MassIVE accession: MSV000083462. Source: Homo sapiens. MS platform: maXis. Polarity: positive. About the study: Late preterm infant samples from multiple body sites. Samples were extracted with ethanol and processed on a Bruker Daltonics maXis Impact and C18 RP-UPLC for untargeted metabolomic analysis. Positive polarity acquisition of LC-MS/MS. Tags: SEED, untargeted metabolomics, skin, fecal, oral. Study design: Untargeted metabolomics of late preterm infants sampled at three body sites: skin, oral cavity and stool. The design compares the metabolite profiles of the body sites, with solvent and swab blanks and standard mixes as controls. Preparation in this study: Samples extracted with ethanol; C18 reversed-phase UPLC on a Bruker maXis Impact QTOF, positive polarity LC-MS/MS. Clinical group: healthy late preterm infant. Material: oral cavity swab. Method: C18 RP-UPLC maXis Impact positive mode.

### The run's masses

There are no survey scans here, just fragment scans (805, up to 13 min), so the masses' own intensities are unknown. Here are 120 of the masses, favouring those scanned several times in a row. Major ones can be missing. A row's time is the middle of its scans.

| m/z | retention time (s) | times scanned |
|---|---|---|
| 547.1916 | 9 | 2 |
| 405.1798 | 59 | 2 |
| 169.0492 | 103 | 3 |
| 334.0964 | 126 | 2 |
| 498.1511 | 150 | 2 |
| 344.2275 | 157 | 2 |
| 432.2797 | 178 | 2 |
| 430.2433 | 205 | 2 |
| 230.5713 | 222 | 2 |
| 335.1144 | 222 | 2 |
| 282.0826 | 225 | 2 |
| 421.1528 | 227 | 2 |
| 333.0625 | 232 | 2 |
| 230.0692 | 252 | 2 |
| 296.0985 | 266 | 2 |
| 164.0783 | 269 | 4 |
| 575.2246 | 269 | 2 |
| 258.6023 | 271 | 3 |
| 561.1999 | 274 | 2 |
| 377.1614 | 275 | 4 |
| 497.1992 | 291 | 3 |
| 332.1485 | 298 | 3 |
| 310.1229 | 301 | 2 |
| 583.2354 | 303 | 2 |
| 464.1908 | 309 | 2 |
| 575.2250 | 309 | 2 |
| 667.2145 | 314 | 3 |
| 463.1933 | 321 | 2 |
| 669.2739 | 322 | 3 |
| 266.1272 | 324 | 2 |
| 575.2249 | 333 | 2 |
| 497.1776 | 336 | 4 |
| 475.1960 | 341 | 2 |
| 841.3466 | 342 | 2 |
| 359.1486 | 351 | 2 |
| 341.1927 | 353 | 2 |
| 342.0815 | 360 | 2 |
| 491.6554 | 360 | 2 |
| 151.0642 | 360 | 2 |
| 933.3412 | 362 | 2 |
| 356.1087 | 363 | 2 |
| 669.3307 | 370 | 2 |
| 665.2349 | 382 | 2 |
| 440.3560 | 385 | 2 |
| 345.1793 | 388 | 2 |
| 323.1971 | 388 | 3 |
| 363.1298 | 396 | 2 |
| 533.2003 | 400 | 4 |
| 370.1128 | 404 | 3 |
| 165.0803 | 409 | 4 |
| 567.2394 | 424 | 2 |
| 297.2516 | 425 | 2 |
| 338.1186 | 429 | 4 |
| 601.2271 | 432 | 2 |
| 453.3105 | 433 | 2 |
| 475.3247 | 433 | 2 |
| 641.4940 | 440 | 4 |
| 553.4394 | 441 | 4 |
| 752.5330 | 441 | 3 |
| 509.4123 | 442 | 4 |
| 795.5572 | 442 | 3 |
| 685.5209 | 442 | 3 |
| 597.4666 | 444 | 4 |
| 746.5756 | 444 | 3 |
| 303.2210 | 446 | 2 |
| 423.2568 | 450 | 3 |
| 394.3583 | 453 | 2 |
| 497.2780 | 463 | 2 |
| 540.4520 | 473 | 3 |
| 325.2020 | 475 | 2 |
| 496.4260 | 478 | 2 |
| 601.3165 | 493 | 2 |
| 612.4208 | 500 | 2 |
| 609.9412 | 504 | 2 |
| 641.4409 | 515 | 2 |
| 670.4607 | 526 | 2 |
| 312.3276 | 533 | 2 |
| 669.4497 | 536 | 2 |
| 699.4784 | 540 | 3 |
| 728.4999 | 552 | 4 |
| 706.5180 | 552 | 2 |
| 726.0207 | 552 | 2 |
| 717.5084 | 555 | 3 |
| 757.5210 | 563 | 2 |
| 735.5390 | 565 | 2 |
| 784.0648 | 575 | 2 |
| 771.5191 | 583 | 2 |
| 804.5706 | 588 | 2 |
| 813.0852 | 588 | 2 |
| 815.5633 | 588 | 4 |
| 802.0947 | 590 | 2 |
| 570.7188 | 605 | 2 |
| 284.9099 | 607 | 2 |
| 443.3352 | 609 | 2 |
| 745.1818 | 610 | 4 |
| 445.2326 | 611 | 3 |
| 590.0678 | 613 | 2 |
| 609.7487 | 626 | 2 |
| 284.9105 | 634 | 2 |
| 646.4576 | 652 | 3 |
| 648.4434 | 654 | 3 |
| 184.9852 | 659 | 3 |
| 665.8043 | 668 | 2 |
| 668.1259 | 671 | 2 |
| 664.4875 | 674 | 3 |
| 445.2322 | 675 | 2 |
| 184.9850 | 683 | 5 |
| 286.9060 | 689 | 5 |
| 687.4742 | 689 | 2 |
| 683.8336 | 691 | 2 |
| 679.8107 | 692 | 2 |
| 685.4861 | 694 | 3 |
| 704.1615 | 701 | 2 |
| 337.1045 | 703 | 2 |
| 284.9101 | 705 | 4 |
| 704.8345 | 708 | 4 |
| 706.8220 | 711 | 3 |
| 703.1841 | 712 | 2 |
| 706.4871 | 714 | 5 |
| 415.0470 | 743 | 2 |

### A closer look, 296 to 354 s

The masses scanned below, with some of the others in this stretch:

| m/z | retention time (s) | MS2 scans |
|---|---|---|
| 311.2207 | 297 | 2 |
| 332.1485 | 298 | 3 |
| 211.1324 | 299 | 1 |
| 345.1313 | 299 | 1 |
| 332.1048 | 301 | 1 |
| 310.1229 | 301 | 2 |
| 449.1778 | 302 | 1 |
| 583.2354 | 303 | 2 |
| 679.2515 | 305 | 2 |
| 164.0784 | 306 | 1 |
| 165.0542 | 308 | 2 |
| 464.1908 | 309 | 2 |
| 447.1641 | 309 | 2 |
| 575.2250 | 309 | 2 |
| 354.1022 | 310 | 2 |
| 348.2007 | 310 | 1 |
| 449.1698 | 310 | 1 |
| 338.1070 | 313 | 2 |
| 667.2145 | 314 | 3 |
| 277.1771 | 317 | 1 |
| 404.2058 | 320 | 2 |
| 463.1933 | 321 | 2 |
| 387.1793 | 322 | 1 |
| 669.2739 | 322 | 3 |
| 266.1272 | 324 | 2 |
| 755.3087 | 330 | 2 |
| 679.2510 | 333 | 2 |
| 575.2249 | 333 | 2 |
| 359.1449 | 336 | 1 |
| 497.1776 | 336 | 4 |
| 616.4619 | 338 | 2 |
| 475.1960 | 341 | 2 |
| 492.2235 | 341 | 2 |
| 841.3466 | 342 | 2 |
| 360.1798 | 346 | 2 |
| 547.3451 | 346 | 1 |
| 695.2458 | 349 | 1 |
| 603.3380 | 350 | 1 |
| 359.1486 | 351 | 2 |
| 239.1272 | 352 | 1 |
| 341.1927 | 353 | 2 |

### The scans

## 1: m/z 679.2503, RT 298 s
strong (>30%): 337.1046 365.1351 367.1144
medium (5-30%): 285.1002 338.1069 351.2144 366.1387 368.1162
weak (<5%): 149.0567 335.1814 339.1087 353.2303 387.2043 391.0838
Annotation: Candidate ion formulas, none certain: C29H43O18+, score 0.11.

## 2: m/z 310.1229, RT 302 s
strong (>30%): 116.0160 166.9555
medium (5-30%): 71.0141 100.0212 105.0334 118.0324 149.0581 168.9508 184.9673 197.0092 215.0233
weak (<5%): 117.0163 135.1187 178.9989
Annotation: Ion formula probably C12H25NO4PS+.
Annotated peaks: 166.9555 C3H4O4PS+ | 118.0324 C4H8NOS+ | 116.0160 C4H6NOS+ | 105.0334 C7H5O+ | 100.0212 C4H6NS+
Structure candidates for C12H24NO4PS [M+H]+, most likely first: CCCCOP(=O)(OCCCC)SC=CC(=O)NC (in silico): 0.13 | other: 0.87

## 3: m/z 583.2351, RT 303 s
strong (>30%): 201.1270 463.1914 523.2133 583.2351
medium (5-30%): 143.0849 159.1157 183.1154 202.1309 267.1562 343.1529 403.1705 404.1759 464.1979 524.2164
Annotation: Ion formula probably C26H40NaO13+.
Annotated peaks: 583.2351 C26H40NaO13+ (precursor) | 523.2133 C24H36NaO11+ | 463.1914 C22H32NaO9+ | 403.1705 C20H28NaO7+ | 343.1529 C18H24NaO5+ | 267.1562 C13H24NaO4+

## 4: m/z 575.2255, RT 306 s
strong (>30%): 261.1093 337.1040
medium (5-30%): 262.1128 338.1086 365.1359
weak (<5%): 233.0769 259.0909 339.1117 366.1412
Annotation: Ion formula probably C31H36NaO9+.
Annotated peaks: 261.1093 C13H18NaO4+

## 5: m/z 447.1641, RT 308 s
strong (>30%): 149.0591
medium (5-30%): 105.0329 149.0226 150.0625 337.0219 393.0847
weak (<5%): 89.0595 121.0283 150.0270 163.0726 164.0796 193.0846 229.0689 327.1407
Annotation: Ion formula probably C23H27O9+.
Annotated peaks: 327.1407 C16H23O7+ | 149.0591 C9H9O2+ | 149.0226 C8H5O3+ | 105.0329 C7H5O+
Structure candidates for C23H26O9 [M+H]+, most likely first: O=C(OCCOCCOCCOCCOC(=O)c1ccccc1C(=O)O)c1ccccc1 (in silico): 0.13 | O=C(OCCOCCOC(=O)c1ccccc1C(=O)OCCOCCO)c1ccccc1 (in silico): 0.06 | other: 0.81

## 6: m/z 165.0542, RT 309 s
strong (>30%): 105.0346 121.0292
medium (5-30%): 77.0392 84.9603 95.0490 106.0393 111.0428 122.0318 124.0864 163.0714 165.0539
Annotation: The ion is C9H9O3+.
Annotated peaks: 165.0539 C9H9O3+ (precursor) | 121.0292 C7H5O2+ | 111.0428 C6H7O2+ | 105.0346 C7H5O+ | 95.0490 C6H7O+ | 77.0392 C6H5+

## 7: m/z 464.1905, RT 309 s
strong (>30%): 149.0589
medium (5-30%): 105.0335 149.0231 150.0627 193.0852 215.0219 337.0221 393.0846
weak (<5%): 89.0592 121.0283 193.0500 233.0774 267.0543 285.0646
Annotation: Likely formula C23H26O9 ([M+NH4]+, ion C23H30NO9+). Class: Benzene and substituted derivatives.
Annotated peaks: 193.0852 C11H13O3+ | 149.0589 C9H9O2+ | 149.0231 C8H5O3+ | 105.0335 C7H5O+ | 89.0592 C4H9O2+
Structure candidates for C23H26O9 [M+NH4]+, most likely first: O=C(OCCOCCOC(=O)c1ccccc1C(=O)OCCOCCO)c1ccccc1 (in silico): 0.23 | other: 0.77

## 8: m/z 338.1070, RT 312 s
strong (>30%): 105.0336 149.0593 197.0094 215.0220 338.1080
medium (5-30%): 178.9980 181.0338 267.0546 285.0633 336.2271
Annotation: Ion formula probably C18H18NaO5+. What was isolated is the M+1 isotope of that ion.

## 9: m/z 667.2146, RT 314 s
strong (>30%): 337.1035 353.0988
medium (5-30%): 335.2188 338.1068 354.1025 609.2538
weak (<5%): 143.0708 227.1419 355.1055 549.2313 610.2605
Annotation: Candidate ion formulas, none certain: C38H35O11+, score 0.10; C36H36NaO11+, score 0.08.

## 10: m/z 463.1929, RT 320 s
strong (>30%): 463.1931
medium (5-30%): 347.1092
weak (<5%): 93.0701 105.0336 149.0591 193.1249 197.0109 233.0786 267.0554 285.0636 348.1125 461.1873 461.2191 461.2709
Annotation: Likely formula C22H32O9 ([M+Na]+, ion C22H32NaO9+).
Annotated peaks: 347.1092 C16H20NaO7+ | 285.0636 C12H13O8+ | 105.0336 C7H5O+

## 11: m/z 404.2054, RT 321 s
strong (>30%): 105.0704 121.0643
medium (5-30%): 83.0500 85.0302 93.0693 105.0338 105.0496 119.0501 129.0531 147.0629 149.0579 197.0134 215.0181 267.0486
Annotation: Likely formula C22H26O6 ([M+NH4]+, ion C22H30NO6+).
Annotated peaks: 129.0531 C6H9O3+ | 121.0643 C8H9O+ | 119.0501 C8H7O+ | 105.0704 C8H9+ | 105.0338 C7H5O+ | 93.0693 C7H9+ | 85.0302 C4H5O2+ | 83.0500 C5H7O+
Structure candidates for C22H26O6 [M+NH4]+, most likely first: Cc1ccc(C2OC3COC(c4ccc(C)cc4)OC3C(C(O)CO)O2)cc1: 0.46 | Cc1ccc(C2OCC(C(O)C(O)C3COC(c4ccc(C)cc4)O3)O2)cc1: 0.08 | Cc1ccccc1C1OC2COC(c3ccccc3C)OC2C(C(O)CO)O1: 0.05 | Cc1ccc(C2OCC(C3OC(c4ccc(C)cc4)OC3C(O)CO)O2)cc1: 0.05 | other: 0.36

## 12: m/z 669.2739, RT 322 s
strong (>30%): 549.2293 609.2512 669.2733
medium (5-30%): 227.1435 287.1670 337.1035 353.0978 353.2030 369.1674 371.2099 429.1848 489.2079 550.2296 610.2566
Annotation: Likely formula C30H46O15 ([M+Na]+, ion C30H46NaO15+). This scan alone may not settle the call.
Annotated peaks: 669.2733 C30H46NaO15+ (precursor) | 609.2512 C28H42NaO13+ | 489.2079 C24H34NaO9+ | 429.1848 C22H30NaO7+ | 371.2099 C19H31O7+ | 369.1674 C20H26NaO5+ | 287.1670 C18H23O3+

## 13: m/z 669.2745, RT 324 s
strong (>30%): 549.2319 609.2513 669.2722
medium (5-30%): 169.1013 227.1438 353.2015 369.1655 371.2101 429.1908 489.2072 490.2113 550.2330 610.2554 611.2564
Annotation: Likely formula C30H46O15 ([M+Na]+, ion C30H46NaO15+). This scan alone may not settle the call.
Annotated peaks: 669.2722 C30H46NaO15+ (precursor) | 609.2513 C28H42NaO13+ | 489.2072 C24H34NaO9+ | 429.1908 C22H30NaO7+ | 371.2101 C19H31O7+ | 369.1655 C20H26NaO5+ | 227.1438 C16H19O+ | 169.1013 C13H13+

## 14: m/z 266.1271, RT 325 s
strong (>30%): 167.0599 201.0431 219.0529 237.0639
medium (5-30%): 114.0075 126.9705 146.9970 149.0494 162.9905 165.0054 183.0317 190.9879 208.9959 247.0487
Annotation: No confident match or formula.

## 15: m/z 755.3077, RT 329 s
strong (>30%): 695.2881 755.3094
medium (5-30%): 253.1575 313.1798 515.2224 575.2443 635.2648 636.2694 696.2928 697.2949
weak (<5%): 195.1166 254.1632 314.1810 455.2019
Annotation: Ion formula probably C34H52NaO17+.
Annotated peaks: 755.3094 C34H52NaO17+ (precursor) | 695.2881 C32H48NaO15+ | 575.2443 C28H40NaO11+ | 515.2224 C26H36NaO9+ | 455.2019 C24H32NaO7+

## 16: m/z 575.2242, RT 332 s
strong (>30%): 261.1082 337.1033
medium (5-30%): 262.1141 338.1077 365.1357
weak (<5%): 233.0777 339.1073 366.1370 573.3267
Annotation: Ion formula probably C31H36NaO9+.
Annotated peaks: 337.1033 C18H18NaO5+ | 261.1082 C13H18NaO4+

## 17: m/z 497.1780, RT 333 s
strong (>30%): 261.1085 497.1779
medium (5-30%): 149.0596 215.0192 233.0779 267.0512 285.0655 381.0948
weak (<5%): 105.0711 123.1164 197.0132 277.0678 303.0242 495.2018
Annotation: Likely formula C25H30O9 ([M+Na]+, ion C25H30NaO9+). This scan alone may not settle the call.
Annotated peaks: 497.1779 C25H30NaO9+ (precursor) | 381.0948 C19H18NaO7+ | 277.0678 C12H14NaO6+ | 267.0512 C12H11O7+ | 261.1085 C13H18NaO4+ | 233.0779 C11H14NaO4+ | 215.0192 C8H7O7+ | 149.0596 C9H9O2+ | 105.0711 C8H9+

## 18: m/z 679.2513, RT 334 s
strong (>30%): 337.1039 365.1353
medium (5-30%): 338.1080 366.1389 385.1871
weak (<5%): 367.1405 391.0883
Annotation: Candidate ion formulas, none certain: C29H43O18+, score 0.09.

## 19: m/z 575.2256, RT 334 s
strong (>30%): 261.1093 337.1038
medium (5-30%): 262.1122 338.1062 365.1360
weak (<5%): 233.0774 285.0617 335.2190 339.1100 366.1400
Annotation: Ion formula probably C31H36NaO9+.
Annotated peaks: 261.1093 C13H18NaO4+

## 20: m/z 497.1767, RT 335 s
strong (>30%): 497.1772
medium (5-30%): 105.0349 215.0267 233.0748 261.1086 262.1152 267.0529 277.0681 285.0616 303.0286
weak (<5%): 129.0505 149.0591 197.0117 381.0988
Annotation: Likely formula C25H30O9 ([M+Na]+, ion C25H30NaO9+). Class: Benzene and substituted derivatives. This scan alone may not settle the call.
Annotated peaks: 497.1772 C25H30NaO9+ (precursor) | 381.0988 C19H18NaO7+ | 267.0529 C12H11O7+ | 261.1086 C13H18NaO4+ | 105.0349 C7H5O+

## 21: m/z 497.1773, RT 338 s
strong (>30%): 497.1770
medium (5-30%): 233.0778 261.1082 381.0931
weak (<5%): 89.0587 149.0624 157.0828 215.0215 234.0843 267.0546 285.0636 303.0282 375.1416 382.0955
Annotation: Likely formula C25H30O9 ([M+Na]+, ion C25H30NaO9+). Class: Benzene and substituted derivatives.
Annotated peaks: 497.1770 C25H30NaO9+ (precursor) | 381.0931 C19H18NaO7+ | 285.0636 C12H13O8+ | 261.1082 C13H18NaO4+ | 233.0778 C11H14NaO4+ | 215.0215 C8H7O7+ | 157.0828 C6H14NaO3+ | 89.0587 C4H9O2+

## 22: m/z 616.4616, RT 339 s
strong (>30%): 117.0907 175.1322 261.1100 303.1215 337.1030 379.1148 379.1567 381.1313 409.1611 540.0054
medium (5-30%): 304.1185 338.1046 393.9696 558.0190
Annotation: Ion formula probably C30H66NO11+. This ion alone may not settle the call.

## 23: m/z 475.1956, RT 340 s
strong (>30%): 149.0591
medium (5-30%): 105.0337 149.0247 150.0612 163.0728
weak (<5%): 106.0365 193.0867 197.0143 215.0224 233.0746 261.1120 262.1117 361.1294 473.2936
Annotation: Comes out with scan 17, and the two masses fit one molecule, C25H30O9, as [M+Na]+ there and [M+H]+ here. So this ion is probably C25H31O9+.
Annotated peaks: 193.0867 C11H13O3+ | 149.0591 C9H9O2+ | 149.0247 C8H5O3+ | 105.0337 C7H5O+

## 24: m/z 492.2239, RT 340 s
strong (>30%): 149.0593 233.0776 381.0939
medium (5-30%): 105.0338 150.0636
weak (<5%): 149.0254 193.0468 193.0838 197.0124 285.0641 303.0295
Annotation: Comes out with scan 17, and the two masses fit one molecule, C25H30O9, as [M+Na]+ there and [M+NH4]+ here. The ion is then C25H34NO9+.
Annotated peaks: 149.0593 C9H9O2+ | 149.0254 C8H5O3+ | 105.0338 C7H5O+

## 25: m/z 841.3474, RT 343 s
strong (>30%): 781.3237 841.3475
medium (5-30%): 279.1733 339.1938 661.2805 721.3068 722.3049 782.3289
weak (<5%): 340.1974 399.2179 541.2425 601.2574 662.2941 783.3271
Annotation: Losses from the precursor: C2H4O2 to 781.3237, C6H12O6 to 661.2805.

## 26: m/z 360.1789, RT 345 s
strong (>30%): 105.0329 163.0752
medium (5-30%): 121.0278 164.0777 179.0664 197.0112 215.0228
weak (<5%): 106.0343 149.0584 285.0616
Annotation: [M+NH4]+ of C20H22O5; best candidate, uncertain: Di(propylene glycol) dibenzoate, CC(COCC(C)OC(=O)c1ccccc1)OC(=O)c1ccccc1. Class: Benzene and substituted derivatives.
Annotated peaks: 163.0752 C10H11O2+ | 121.0278 C7H5O2+ | 105.0329 C7H5O+
Structure candidates for C20H22O5 [M+NH4]+, most likely first: Di(propylene glycol) dibenzoate, CC(COCC(C)OC(=O)c1ccccc1)OC(=O)c1ccccc1: 0.62 | 2-(2-benzoyloxypropoxy)propyl benzoate, CC(COC(=O)c1ccccc1)OCC(C)OC(=O)c1ccccc1: 0.14 | 2-(1-benzoyloxypropan-2-yloxy)propyl benzoate, CC(COC(=O)c1ccccc1)OC(C)COC(=O)c1ccccc1: 0.06 | 3-(3-benzoyloxypropoxy)propyl benzoate, O=C(OCCCOCCCOC(=O)c1ccccc1)c1ccccc1: 0.04 | other: 0.14

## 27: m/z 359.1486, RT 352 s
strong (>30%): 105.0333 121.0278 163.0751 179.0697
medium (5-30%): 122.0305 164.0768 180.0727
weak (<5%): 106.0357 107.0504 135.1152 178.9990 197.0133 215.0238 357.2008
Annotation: Likely formula C20H22O6 ([M+H]+, ion C20H23O6+). Class: Benzene and substituted derivatives.
Annotated peaks: 179.0697 C10H11O3+ | 163.0751 C10H11O2+ | 121.0278 C7H5O2+ | 105.0333 C7H5O+

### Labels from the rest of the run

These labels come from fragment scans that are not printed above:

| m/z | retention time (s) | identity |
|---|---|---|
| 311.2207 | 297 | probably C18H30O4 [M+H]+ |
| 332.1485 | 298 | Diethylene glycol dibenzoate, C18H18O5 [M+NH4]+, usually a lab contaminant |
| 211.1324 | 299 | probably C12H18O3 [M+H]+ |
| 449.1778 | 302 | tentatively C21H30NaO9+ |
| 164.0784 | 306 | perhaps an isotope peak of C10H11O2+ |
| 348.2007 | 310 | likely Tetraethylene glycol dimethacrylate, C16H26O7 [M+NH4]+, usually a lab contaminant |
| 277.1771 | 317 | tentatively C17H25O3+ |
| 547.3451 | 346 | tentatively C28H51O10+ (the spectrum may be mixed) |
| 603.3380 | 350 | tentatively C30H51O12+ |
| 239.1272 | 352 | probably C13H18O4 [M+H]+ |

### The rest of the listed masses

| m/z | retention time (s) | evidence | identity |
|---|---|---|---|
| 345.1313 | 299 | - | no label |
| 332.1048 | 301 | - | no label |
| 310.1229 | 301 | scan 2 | tentatively C12H25NO4PS+ |
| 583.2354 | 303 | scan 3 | tentatively C26H40NaO13+ |
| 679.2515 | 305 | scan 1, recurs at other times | no label (perhaps background, or a peak's tail) |
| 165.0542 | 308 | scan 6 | C9H9O3+ |
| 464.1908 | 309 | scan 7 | probably C23H26O9 [M+NH4]+ |
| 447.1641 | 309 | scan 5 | tentatively C23H27O9+ |
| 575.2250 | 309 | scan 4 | tentatively C31H36NaO9+ |
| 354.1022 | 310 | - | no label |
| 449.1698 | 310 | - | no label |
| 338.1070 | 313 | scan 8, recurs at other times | perhaps an isotope peak of C18H18NaO5+ (perhaps background, or a peak's tail) |
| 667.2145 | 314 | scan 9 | no label |
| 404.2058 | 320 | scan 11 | probably C22H26O6 [M+NH4]+ |
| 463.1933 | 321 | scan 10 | probably C22H32O9 [M+Na]+ |
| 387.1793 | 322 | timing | probably [M+H]+ of the molecule that gives 404.2058 (C22H26O6) |
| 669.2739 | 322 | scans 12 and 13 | probably C30H46O15 [M+Na]+ |
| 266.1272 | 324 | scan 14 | no label |
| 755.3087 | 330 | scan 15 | tentatively C34H52NaO17+ |
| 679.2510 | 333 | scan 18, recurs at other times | no label (perhaps background, or a peak's tail) |
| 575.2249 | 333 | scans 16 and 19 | tentatively C31H36NaO9+ |
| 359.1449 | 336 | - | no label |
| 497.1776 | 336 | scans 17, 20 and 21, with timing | probably [M+Na]+ of the molecule that gives 492.2235 (C25H30O9) |
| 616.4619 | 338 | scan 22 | tentatively C30H66NO11+ |
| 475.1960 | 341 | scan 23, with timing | probably [M+H]+ of the molecule that gives 492.2235 (C25H30O9) |
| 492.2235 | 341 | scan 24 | probably C25H30O9 [M+NH4]+ |
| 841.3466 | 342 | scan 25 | no label |
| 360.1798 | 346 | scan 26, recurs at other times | tentatively Di(propylene glycol) dibenzoate, C20H22O5 [M+NH4]+, usually a lab contaminant (perhaps background, or a peak's tail) |
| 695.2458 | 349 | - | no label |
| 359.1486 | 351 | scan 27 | probably C20H22O6 [M+H]+ |
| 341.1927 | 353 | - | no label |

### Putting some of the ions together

- At 320 s, 2 masses probably come from one molecule, C22H26O6: 404.2058 [M+NH4]+ and 387.1793 [M+H]+.
- At 341 s, 3 masses probably come from one molecule, C25H30O9: 492.2235 [M+NH4]+, 475.1960 [M+H]+ and 497.1776 [M+Na]+.